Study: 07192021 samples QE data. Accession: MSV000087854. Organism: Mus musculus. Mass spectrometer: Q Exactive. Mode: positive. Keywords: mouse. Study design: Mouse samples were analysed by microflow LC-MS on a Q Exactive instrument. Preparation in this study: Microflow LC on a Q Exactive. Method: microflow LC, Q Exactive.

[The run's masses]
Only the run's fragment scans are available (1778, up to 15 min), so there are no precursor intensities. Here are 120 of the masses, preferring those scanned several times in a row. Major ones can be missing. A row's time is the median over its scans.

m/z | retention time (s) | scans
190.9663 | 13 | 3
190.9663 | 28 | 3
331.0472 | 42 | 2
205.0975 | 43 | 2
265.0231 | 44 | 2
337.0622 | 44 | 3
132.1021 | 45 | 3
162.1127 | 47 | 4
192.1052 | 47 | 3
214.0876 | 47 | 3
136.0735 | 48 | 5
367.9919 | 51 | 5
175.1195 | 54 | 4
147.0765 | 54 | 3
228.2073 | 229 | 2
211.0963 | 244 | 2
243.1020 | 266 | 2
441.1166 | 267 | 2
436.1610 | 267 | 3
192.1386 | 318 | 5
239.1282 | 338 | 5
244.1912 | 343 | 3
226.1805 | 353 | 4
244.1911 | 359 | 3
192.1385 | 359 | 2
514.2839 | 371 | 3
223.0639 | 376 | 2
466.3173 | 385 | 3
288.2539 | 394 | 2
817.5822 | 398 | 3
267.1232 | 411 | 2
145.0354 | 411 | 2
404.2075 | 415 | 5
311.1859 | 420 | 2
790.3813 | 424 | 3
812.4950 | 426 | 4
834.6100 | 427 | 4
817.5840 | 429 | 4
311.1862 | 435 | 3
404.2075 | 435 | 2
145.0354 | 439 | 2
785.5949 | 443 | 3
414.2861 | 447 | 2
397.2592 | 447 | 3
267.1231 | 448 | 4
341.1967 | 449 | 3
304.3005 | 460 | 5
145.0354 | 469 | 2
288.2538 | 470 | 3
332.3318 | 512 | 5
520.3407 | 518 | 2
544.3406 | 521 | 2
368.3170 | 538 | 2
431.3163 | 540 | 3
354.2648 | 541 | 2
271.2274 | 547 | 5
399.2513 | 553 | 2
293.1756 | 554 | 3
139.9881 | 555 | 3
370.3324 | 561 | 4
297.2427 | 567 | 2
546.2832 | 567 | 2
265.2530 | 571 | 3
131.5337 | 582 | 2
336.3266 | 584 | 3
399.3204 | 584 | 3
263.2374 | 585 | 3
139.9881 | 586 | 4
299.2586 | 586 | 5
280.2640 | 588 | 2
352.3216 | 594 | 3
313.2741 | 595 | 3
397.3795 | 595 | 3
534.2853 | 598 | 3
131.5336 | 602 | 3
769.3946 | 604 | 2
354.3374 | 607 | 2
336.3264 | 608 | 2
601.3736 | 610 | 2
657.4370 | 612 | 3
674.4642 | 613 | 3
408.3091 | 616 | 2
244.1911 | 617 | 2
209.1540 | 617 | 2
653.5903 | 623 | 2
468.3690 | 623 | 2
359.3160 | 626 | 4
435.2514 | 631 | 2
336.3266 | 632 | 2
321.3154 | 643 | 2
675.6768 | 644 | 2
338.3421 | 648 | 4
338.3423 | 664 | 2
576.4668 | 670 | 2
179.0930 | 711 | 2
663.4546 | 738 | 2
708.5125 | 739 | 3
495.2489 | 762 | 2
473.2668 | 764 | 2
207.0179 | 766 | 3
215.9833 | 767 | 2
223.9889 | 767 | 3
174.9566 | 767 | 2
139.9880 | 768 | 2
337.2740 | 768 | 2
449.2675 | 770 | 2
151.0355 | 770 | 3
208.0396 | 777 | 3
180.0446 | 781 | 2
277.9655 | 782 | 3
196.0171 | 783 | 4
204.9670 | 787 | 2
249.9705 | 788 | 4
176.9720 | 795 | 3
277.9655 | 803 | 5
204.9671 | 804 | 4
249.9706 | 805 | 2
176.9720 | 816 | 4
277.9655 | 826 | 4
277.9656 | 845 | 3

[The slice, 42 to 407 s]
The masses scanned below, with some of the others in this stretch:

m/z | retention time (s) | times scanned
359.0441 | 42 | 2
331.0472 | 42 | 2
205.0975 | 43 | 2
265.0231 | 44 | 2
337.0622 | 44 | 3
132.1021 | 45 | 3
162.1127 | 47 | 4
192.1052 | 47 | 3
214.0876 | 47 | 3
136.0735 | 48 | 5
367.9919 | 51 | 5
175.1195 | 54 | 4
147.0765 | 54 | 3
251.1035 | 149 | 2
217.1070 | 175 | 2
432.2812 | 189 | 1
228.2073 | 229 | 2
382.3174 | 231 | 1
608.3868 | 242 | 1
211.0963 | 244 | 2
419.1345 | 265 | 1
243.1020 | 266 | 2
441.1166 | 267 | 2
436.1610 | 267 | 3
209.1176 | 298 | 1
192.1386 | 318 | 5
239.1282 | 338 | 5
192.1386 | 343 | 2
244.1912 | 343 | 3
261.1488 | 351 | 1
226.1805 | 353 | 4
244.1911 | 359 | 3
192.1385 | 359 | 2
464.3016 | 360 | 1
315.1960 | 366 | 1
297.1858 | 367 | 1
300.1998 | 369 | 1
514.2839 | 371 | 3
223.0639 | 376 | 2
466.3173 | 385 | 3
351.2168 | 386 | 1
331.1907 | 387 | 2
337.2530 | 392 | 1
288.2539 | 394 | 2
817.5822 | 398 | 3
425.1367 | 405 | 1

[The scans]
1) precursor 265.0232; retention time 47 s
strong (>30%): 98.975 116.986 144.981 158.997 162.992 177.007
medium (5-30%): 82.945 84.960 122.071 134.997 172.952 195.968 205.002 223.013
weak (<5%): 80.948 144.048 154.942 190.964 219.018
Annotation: Probably not a sample metabolite as such: calcium adduct ion, CaC7H13O8+.

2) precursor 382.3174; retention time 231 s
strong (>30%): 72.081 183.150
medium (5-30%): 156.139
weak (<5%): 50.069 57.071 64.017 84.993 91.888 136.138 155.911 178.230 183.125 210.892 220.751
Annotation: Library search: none. No confident formula. Fragments with one fitting formula: 156.139 C9H18NO+, 72.081 C4H10N+.

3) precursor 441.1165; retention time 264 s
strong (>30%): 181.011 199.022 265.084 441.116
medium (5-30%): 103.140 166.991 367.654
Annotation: Ion C21H22NaO9+, likely [M+Na]+ of C21H22O9; structure open.
Annotated peaks:
  181.011: C6H6NaO5+
  199.022: C6H8NaO6+
  265.084: C15H14NaO3+
  441.116: precursor
Possible structures for C21H22O9 [M+Na]+ (probability):
  12% Equol 4'-O-glucuronide, O=C(O)C1OC(Oc2ccc(C3COc4cc(O)ccc4C3)cc2)C(O)C(O)C1O
  10% Equol 7-O-glucuronide, O=C(O)C1OC(Oc2ccc3c(c2)OCC(c2ccc(O)cc2)C3)C(O)C(O)C1O
  78% something else

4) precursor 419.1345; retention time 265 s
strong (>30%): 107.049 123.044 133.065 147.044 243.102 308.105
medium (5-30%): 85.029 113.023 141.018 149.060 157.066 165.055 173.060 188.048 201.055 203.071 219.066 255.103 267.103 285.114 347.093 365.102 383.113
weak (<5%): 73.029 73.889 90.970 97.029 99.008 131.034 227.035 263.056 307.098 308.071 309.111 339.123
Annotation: Appears at about the same time as scan 3, and together they fit one molecule, C21H22O9, as [M+Na]+ there and [M+H]+ here. So this ion is probably C21H23O9+.
Annotated peaks:
  85.029: C4H5O2+
  99.008: C4H3O3+
  107.049: C7H7O+
  113.023: C5H5O3+
  123.044: C7H7O2+
  131.034: C5H7O4+
  133.065: C9H9O+
  141.018: C6H5O4+
  147.044: C9H7O2+
  149.060: C9H9O2+
  157.066: C11H9O+
  165.055: C9H9O3+
  173.060: C11H9O2+
  188.048: C11H8O3+•
  201.055: C12H9O3+
  203.071: C12H11O3+
  219.066: C12H11O4+
  227.035: C13H7O4+
  243.102: C15H15O3+
  255.103: C16H15O3+
  267.103: C17H15O3+
  308.105: C19H16O4+•
  339.123: C20H19O5+ loss of CH4O4
  347.093: C21H15O5+
  365.102: C21H17O6+ loss of 3 H2O
  383.113: C21H19O7+ loss of 2 H2O
Possible structures for C21H22O9 [M+H]+ (probability):
  48% Equol 7-O-glucuronide, O=C(O)C1OC(Oc2ccc3c(c2)OCC(c2ccc(O)cc2)C3)C(O)C(O)C1O
  11% Equol 4'-O-glucuronide, O=C(O)C1OC(Oc2ccc(C3COc4cc(O)ccc4C3)cc2)C(O)C(O)C1O
  41% something else

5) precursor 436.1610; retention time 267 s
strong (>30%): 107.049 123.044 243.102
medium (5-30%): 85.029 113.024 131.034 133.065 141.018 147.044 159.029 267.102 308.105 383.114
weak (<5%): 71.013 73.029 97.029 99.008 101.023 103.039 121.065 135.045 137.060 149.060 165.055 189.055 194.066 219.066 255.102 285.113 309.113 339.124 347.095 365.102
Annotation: Comes out with scan 3, and together they fit one molecule, C21H22O9, as [M+Na]+ there and [M+NH4]+ here. So this ion is probably C21H26NO9+.
Annotated peaks:
  85.029: C4H5O2+
  107.049: C7H7O+
  113.024: C5H5O3+
  123.044: C7H7O2+
  131.034: C5H7O4+
  133.065: C9H9O+
  141.018: C6H5O4+
  147.044: C9H7O2+
  159.029: C6H7O5+
  243.102: C15H15O3+
  267.102: C17H15O3+
  308.105: C19H16O4+•
  383.114: C21H19O7+ loss of 2 H2O + NH3
Possible structures for C21H22O9 [M+NH4]+ (probability):
  27% Equol 7-O-glucuronide, O=C(O)C1OC(Oc2ccc3c(c2)OCC(c2ccc(O)cc2)C3)C(O)C(O)C1O
  9% Equol 4'-O-glucuronide, O=C(O)C1OC(Oc2ccc(C3COc4cc(O)ccc4C3)cc2)C(O)C(O)C1O
  64% something else

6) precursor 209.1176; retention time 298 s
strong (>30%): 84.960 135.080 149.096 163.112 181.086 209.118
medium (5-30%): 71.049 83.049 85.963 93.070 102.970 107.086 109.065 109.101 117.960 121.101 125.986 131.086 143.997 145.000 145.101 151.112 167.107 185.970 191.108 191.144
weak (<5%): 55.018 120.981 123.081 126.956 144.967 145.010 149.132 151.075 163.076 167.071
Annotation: Composition C12H17O3+; not identified further.
Annotated peaks:
  55.018: C3H3O+
  71.049: C4H7O+
  83.049: C5H7O+
  93.070: C7H9+
  107.086: C8H11+
  109.065: C7H9O+
  109.101: C8H13+
  121.101: C9H13+ loss of C3H4O3
  123.081: C8H11O+ loss of C4H6O2
  131.086: C10H11+ loss of C2H6O3
  135.080: C9H11O+ loss of C3H6O2
  145.101: C11H13+ loss of CH2O2 + H2O
  149.096: C10H13O+ loss of C2H4O2
  151.075: C9H11O2+ loss of C3H6O
  151.112: C10H15O+ loss of C2H2O2
  163.076: C10H11O2+ loss of C2H6O
  163.112: C11H15O+ loss of CH2O2
  167.071: C9H11O3+ loss of C3H6
  167.107: C10H15O2+ loss of C2H2O
  181.086: C10H13O3+ loss of C2H4
  191.108: C12H15O2+ loss of H2O
  209.118: precursor

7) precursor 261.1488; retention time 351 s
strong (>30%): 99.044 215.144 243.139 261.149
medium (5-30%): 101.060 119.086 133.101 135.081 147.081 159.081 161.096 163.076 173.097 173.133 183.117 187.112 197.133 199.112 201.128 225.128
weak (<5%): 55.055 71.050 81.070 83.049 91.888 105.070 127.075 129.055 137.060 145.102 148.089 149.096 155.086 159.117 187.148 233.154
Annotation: Ion C16H21O3+, likely [M+H]+ of C16H20O3; structure open.
Annotated peaks:
  55.055: C4H7+
  71.050: C4H7O+
  81.070: C6H9+
  83.049: C5H7O+
  99.044: C5H7O2+
  101.060: C5H9O2+
  105.070: C8H9+
  119.086: C9H11+
  129.055: C6H9O3+
  133.101: C10H13+
  135.081: C9H11O+
  137.060: C8H9O2+
  147.081: C10H11O+
  155.086: C12H11+
  159.081: C11H11O+
  161.096: C11H13O+
  163.076: C10H11O2+ loss of C6H10O
  173.097: C12H13O+ loss of C4H8O2
  173.133: C13H17+ loss of C3H4O3
  183.117: C14H15+ loss of C2H6O3
  187.112: C13H15O+ loss of C3H6O2
  197.133: C15H17+ loss of CH2O2 + H2O
  199.112: C14H15O+ loss of C2H6O2
  201.128: C14H17O+ loss of C2H4O2
  215.144: C15H19O+ loss of CH2O2
  225.128: C16H17O+ loss of 2 H2O
  243.139: C16H19O2+ loss of H2O
  261.149: precursor
Possible structures (probability):
  7% CC(O)C=CC1C=CC(=O)C1=CCCCCCC(=O)O as [M+H-H2O]+
  5% CC=CCC1C=CC(=O)C1=CCC1CCCC(=O)O1 as [M+H]+
  88% something else

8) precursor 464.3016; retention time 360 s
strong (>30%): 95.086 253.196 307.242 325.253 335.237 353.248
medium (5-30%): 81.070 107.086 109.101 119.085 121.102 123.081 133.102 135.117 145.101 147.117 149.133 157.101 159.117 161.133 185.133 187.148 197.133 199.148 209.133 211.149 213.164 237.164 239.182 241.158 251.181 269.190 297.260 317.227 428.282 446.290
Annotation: Ion C26H42NO6+, likely [M+H]+ of C26H41NO6; structure open. Likely class: Steroids and steroid derivatives.
Annotated peaks:
  81.070: C6H9+
  95.086: C7H11+
  107.086: C8H11+
  109.101: C8H13+
  119.085: C9H11+
  121.102: C9H13+
  123.081: C8H11O+
  133.102: C10H13+
  135.117: C10H15+
  145.101: C11H13+
  147.117: C11H15+
  149.133: C11H17+
  157.101: C12H13+
  159.117: C12H15+
  161.133: C12H17+
  185.133: C14H17+
  187.148: C14H19+
  197.133: C15H17+
  199.148: C15H19+
  209.133: C16H17+
  211.149: C16H19+
  213.164: C16H21+
  237.164: C18H21+
  251.181: C19H23+
  253.196: C19H25+
  269.190: C19H25O+
  307.242: C23H31+
  317.227: C24H29+
  325.253: C23H33O+
  335.237: C24H31O+
  353.248: C24H33O2+
  428.282: C26H38NO4+ loss of 2 H2O
  446.290: C26H40NO5+ loss of H2O
Possible structures for C26H41NO6 [M+H]+ (probability):
  11% CC(=CCC(=O)NCC(=O)O)C1CCC2C3C(O)C(O)C4CC(O)CCC4(C)C3CCC12C (in silico)
  89% something else

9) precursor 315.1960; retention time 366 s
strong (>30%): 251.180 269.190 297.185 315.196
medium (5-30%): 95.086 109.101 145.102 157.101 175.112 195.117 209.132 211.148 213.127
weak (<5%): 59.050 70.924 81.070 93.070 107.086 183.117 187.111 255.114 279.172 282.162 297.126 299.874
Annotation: Composition C20H27O3+; not identified further. Likely class: Prenol lipids.
Annotated peaks:
  81.070: C6H9+
  93.070: C7H9+
  95.086: C7H11+
  107.086: C8H11+
  109.101: C8H13+
  145.102: C11H13+
  157.101: C12H13+
  175.112: C12H15O+
  183.117: C14H15+
  187.111: C13H15O+
  195.117: C15H15+
  209.132: C16H17+
  211.148: C16H19+
  213.127: C15H17O+
  251.180: C19H23+ loss of CH2O2 + H2O
  269.190: C19H25O+ loss of CH2O2
  297.185: C20H25O2+ loss of H2O
  315.196: precursor

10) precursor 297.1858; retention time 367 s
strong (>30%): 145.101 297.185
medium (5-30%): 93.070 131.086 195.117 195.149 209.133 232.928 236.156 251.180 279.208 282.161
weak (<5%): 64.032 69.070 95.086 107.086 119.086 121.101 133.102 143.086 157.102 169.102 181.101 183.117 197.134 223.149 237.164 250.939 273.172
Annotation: Composition C20H25O2+; not identified further. Likely class: Prenol lipids.
Annotated peaks:
  69.070: C5H9+
  93.070: C7H9+
  95.086: C7H11+
  107.086: C8H11+
  119.086: C9H11+
  121.101: C9H13+
  131.086: C10H11+
  133.102: C10H13+
  143.086: C11H11+
  145.101: C11H13+
  157.102: C12H13+
  169.102: C13H13+
  181.101: C14H13+
  183.117: C14H15+
  195.117: C15H15+
  209.133: C16H17+ loss of C4H8O2
  223.149: C17H19+ loss of C3H6O2
  236.156: C18H20+•
  237.164: C18H21+ loss of C2H4O2
  251.180: C19H23+ loss of CH2O2
  282.161: C19H22O2+•
  297.185: precursor

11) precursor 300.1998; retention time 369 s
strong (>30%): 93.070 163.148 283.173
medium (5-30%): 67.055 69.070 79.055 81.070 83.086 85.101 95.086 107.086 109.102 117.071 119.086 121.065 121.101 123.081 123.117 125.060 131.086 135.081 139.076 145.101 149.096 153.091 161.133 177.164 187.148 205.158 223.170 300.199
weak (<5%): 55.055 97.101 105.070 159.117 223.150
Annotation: Composition C16H30NO2S+; not identified further.
Annotated peaks:
  55.055: C4H7+
  67.055: C5H7+
  69.070: C5H9+
  79.055: C6H7+
  81.070: C6H9+
  83.086: C6H11+
  85.101: C6H13+
  93.070: C7H9+
  95.086: C7H11+
  97.101: C7H13+
  105.070: C8H9+
  107.086: C8H11+
  109.102: C8H13+
  117.071: C9H9+
  119.086: C9H11+
  121.065: C8H9O+
  121.101: C9H13+
  123.081: C8H11O+
  123.117: C9H15+
  125.060: C7H9O2+
  131.086: C10H11+
  135.081: C9H11O+
  139.076: C8H11O2+
  145.101: C11H13+
  149.096: C10H13O+
  153.091: C9H13O2+
  159.117: C12H15+
  161.133: C12H17+
  163.148: C12H19+
  177.164: C13H21+
  187.148: C14H19+
  205.158: C14H21O+
  223.170: C14H23O2+ loss of C2H7NS
  283.173: C16H27O2S+ loss of NH3
  300.199: precursor

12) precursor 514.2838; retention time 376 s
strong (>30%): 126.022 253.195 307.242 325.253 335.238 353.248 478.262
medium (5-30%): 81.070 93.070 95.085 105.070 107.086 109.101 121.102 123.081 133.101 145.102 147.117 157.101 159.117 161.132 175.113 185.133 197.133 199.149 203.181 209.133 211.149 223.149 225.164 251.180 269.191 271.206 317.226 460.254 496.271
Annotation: Ion C26H44NO7S+, likely [M+H]+ of C26H43NO7S; structure open.
Annotated peaks:
  81.070: C6H9+
  93.070: C7H9+
  95.085: C7H11+
  105.070: C8H9+
  107.086: C8H11+
  109.101: C8H13+
  121.102: C9H13+
  123.081: C8H11O+
  126.022: C2H8NO3S+
  133.101: C10H13+
  145.102: C11H13+
  147.117: C11H15+
  157.101: C12H13+
  159.117: C12H15+
  175.113: C12H15O+
  185.133: C14H17+
  197.133: C15H17+
  199.149: C15H19+
  209.133: C16H17+
  211.149: C16H19+
  223.149: C17H19+
  225.164: C17H21+
  251.180: C19H23+
  253.195: C19H25+
  269.191: C19H25O+
  271.206: C19H27O+
  307.242: C23H31+
  325.253: C23H33O+
  335.238: C24H31O+
  353.248: C24H33O2+
  478.262: C26H40NO5S+ loss of 2 H2O
Possible structures for C26H43NO7S [M+H]+ (probability):
  17% CC(=CCC(=O)NCCS(=O)(=O)O)C1CCC2C3C(O)C(O)C4CC(O)CCC4(C)C3CCC12C (in silico)
  4% CC(=CCC(=O)NCCS(=O)(=O)O)C1CCC2C3C(O)CC4CC(O)CCC4(C)C3CC(O)C12C (in silico)
  79% something else

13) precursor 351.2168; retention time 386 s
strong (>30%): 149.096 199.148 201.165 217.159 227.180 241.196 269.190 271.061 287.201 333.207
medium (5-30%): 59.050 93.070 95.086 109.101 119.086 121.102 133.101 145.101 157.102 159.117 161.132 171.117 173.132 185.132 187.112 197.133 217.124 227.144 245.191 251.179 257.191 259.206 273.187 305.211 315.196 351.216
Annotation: Composition C20H31O5+; not identified further.
Annotated peaks:
  59.050: C3H7O+
  93.070: C7H9+
  95.086: C7H11+
  109.101: C8H13+
  119.086: C9H11+
  121.102: C9H13+
  133.101: C10H13+
  145.101: C11H13+
  149.096: C10H13O+
  157.102: C12H13+
  159.117: C12H15+
  161.132: C12H17+
  171.117: C13H15+
  173.132: C13H17+
  187.112: C13H15O+
  199.148: C15H19+
  201.165: C15H21+
  217.159: C15H21O+
  227.180: C17H23+
  241.196: C18H25+
  245.191: C17H25O+
  257.191: C18H25O+ loss of C2H6O4
  259.206: C18H27O+ loss of C2H4O4
  269.190: C19H25O+
  287.201: C19H27O2+ loss of CH2O2 + H2O
  305.211: C19H29O3+ loss of CH2O2
  315.196: C20H27O3+ loss of 2 H2O
  333.207: C20H29O4+ loss of H2O
  351.216: precursor

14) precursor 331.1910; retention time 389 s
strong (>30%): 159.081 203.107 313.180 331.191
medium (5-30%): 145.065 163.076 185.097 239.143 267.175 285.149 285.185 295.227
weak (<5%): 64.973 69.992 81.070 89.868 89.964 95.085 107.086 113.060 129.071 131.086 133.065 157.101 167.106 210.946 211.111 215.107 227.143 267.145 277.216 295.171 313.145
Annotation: Composition C20H27O4+; not identified further. Likely class: Prenol lipids.
Annotated peaks:
  113.060: C6H9O2+
  133.065: C9H9O+
  145.065: C10H9O+
  159.081: C11H11O+
  163.076: C10H11O2+
  185.097: C13H13O+
  203.107: C13H15O2+
  215.107: C14H15O2+
  227.143: C16H19O+
  239.143: C17H19O+ loss of C3H8O3
  267.175: C19H23O+ loss of CH2O2 + H2O
  285.149: C18H21O3+ loss of C2H6O
  285.185: C19H25O2+ loss of CH2O2
  313.180: C20H25O3+ loss of H2O
  331.191: precursor

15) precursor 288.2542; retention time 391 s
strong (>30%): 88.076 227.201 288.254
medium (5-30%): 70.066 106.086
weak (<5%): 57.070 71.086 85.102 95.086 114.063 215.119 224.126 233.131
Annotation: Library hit: Lauryl diethanolamide; C16H33NO3; [M+H]+; C(CCCCCCCCC)CC(=O)N(CCO)CCO. Branching and double-bond position are not determined by this spectrum.
Annotated peaks:
  70.066: C4H8N+
  71.086: C5H11+
  85.102: C6H13+
  88.076: C4H10NO+
  95.086: C7H11+
  106.086: C4H12NO2+
  227.201: C14H27O2+ loss of C2H7NO
  288.254: precursor

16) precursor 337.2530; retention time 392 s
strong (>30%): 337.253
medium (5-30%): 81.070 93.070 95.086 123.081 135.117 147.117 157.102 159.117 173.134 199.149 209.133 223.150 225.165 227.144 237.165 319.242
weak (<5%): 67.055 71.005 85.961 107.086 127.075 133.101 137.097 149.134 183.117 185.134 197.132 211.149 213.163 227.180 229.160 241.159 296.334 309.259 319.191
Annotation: Best ion formula, uncertain: C24H33O+. Possibly formed in the source.
Annotated peaks:
  67.055: C5H7+
  81.070: C6H9+
  93.070: C7H9+
  95.086: C7H11+
  107.086: C8H11+
  123.081: C8H11O+
  133.101: C10H13+
  135.117: C10H15+
  137.097: C9H13O+
  147.117: C11H15+
  149.134: C11H17+
  157.102: C12H13+
  159.117: C12H15+
  173.134: C13H17+
  183.117: C14H15+
  197.132: C15H17+
  199.149: C15H19+
  209.133: C16H17+
  211.149: C16H19+
  225.165: C17H21+
  227.144: C16H19O+
  227.180: C17H23+
  229.160: C16H21O+
  237.165: C18H21+
  241.159: C17H21O+ loss of C7H12
  319.242: C24H31+ loss of H2O
  337.253: precursor

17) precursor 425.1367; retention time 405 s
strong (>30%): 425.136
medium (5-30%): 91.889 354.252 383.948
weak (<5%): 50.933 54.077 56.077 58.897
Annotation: Composition C22H26KO6+; not identified further. This ion alone may not settle the call.

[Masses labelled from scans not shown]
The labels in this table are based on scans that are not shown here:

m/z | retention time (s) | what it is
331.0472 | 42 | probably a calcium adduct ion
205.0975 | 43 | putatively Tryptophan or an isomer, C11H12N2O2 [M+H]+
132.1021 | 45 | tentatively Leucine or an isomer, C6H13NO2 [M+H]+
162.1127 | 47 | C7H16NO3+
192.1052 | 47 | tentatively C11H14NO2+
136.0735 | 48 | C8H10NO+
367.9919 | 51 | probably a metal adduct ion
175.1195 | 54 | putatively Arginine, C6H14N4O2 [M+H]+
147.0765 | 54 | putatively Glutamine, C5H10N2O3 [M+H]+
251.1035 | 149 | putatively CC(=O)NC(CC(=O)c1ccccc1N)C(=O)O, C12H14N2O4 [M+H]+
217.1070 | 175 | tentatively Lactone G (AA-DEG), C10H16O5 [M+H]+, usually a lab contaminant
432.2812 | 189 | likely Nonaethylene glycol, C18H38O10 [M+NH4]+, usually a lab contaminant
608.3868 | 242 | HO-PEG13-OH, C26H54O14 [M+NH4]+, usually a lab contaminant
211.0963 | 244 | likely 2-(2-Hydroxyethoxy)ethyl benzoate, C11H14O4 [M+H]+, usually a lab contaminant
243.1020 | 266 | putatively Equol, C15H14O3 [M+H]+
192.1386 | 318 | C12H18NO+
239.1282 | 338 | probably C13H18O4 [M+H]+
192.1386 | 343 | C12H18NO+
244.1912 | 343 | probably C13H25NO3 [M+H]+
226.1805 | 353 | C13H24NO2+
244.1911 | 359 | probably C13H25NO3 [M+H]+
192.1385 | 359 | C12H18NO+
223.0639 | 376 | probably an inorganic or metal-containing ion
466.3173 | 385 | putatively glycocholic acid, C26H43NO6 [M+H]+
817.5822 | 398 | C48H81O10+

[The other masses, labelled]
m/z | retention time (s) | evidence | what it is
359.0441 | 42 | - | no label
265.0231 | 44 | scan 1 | probably a calcium adduct ion
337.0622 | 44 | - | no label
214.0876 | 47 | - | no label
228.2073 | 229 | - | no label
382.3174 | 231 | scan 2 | no label
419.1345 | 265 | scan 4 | probably C21H22O9 [M+H]+
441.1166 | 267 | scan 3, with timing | probably [M+Na]+ of the molecule that gives 419.1345 (C21H22O9)
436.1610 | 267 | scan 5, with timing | probably [M+NH4]+ of the molecule that gives 419.1345 (C21H22O9)
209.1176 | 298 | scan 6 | C12H17O3+
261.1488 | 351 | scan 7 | probably C16H20O3 [M+H]+
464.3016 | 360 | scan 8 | probably C26H41NO6 [M+H]+
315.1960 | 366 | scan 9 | C20H27O3+
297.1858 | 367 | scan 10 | C20H25O2+
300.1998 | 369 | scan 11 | C16H30NO2S+
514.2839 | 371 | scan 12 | probably C26H43NO7S [M+H]+
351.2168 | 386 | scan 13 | C20H31O5+
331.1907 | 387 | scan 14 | C20H27O4+
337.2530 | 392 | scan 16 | tentatively C24H33O+
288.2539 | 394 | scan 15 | putatively Lauryl diethanolamide or an isomer, C16H33NO3 [M+H]+, usually a lab contaminant
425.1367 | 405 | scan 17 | probably C22H26KO6+

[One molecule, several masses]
- At 265 s, 3 masses probably come from one molecule, C21H22O9: 419.1345 [M+H]+, 441.1166 [M+Na]+ and 436.1610 [M+NH4]+.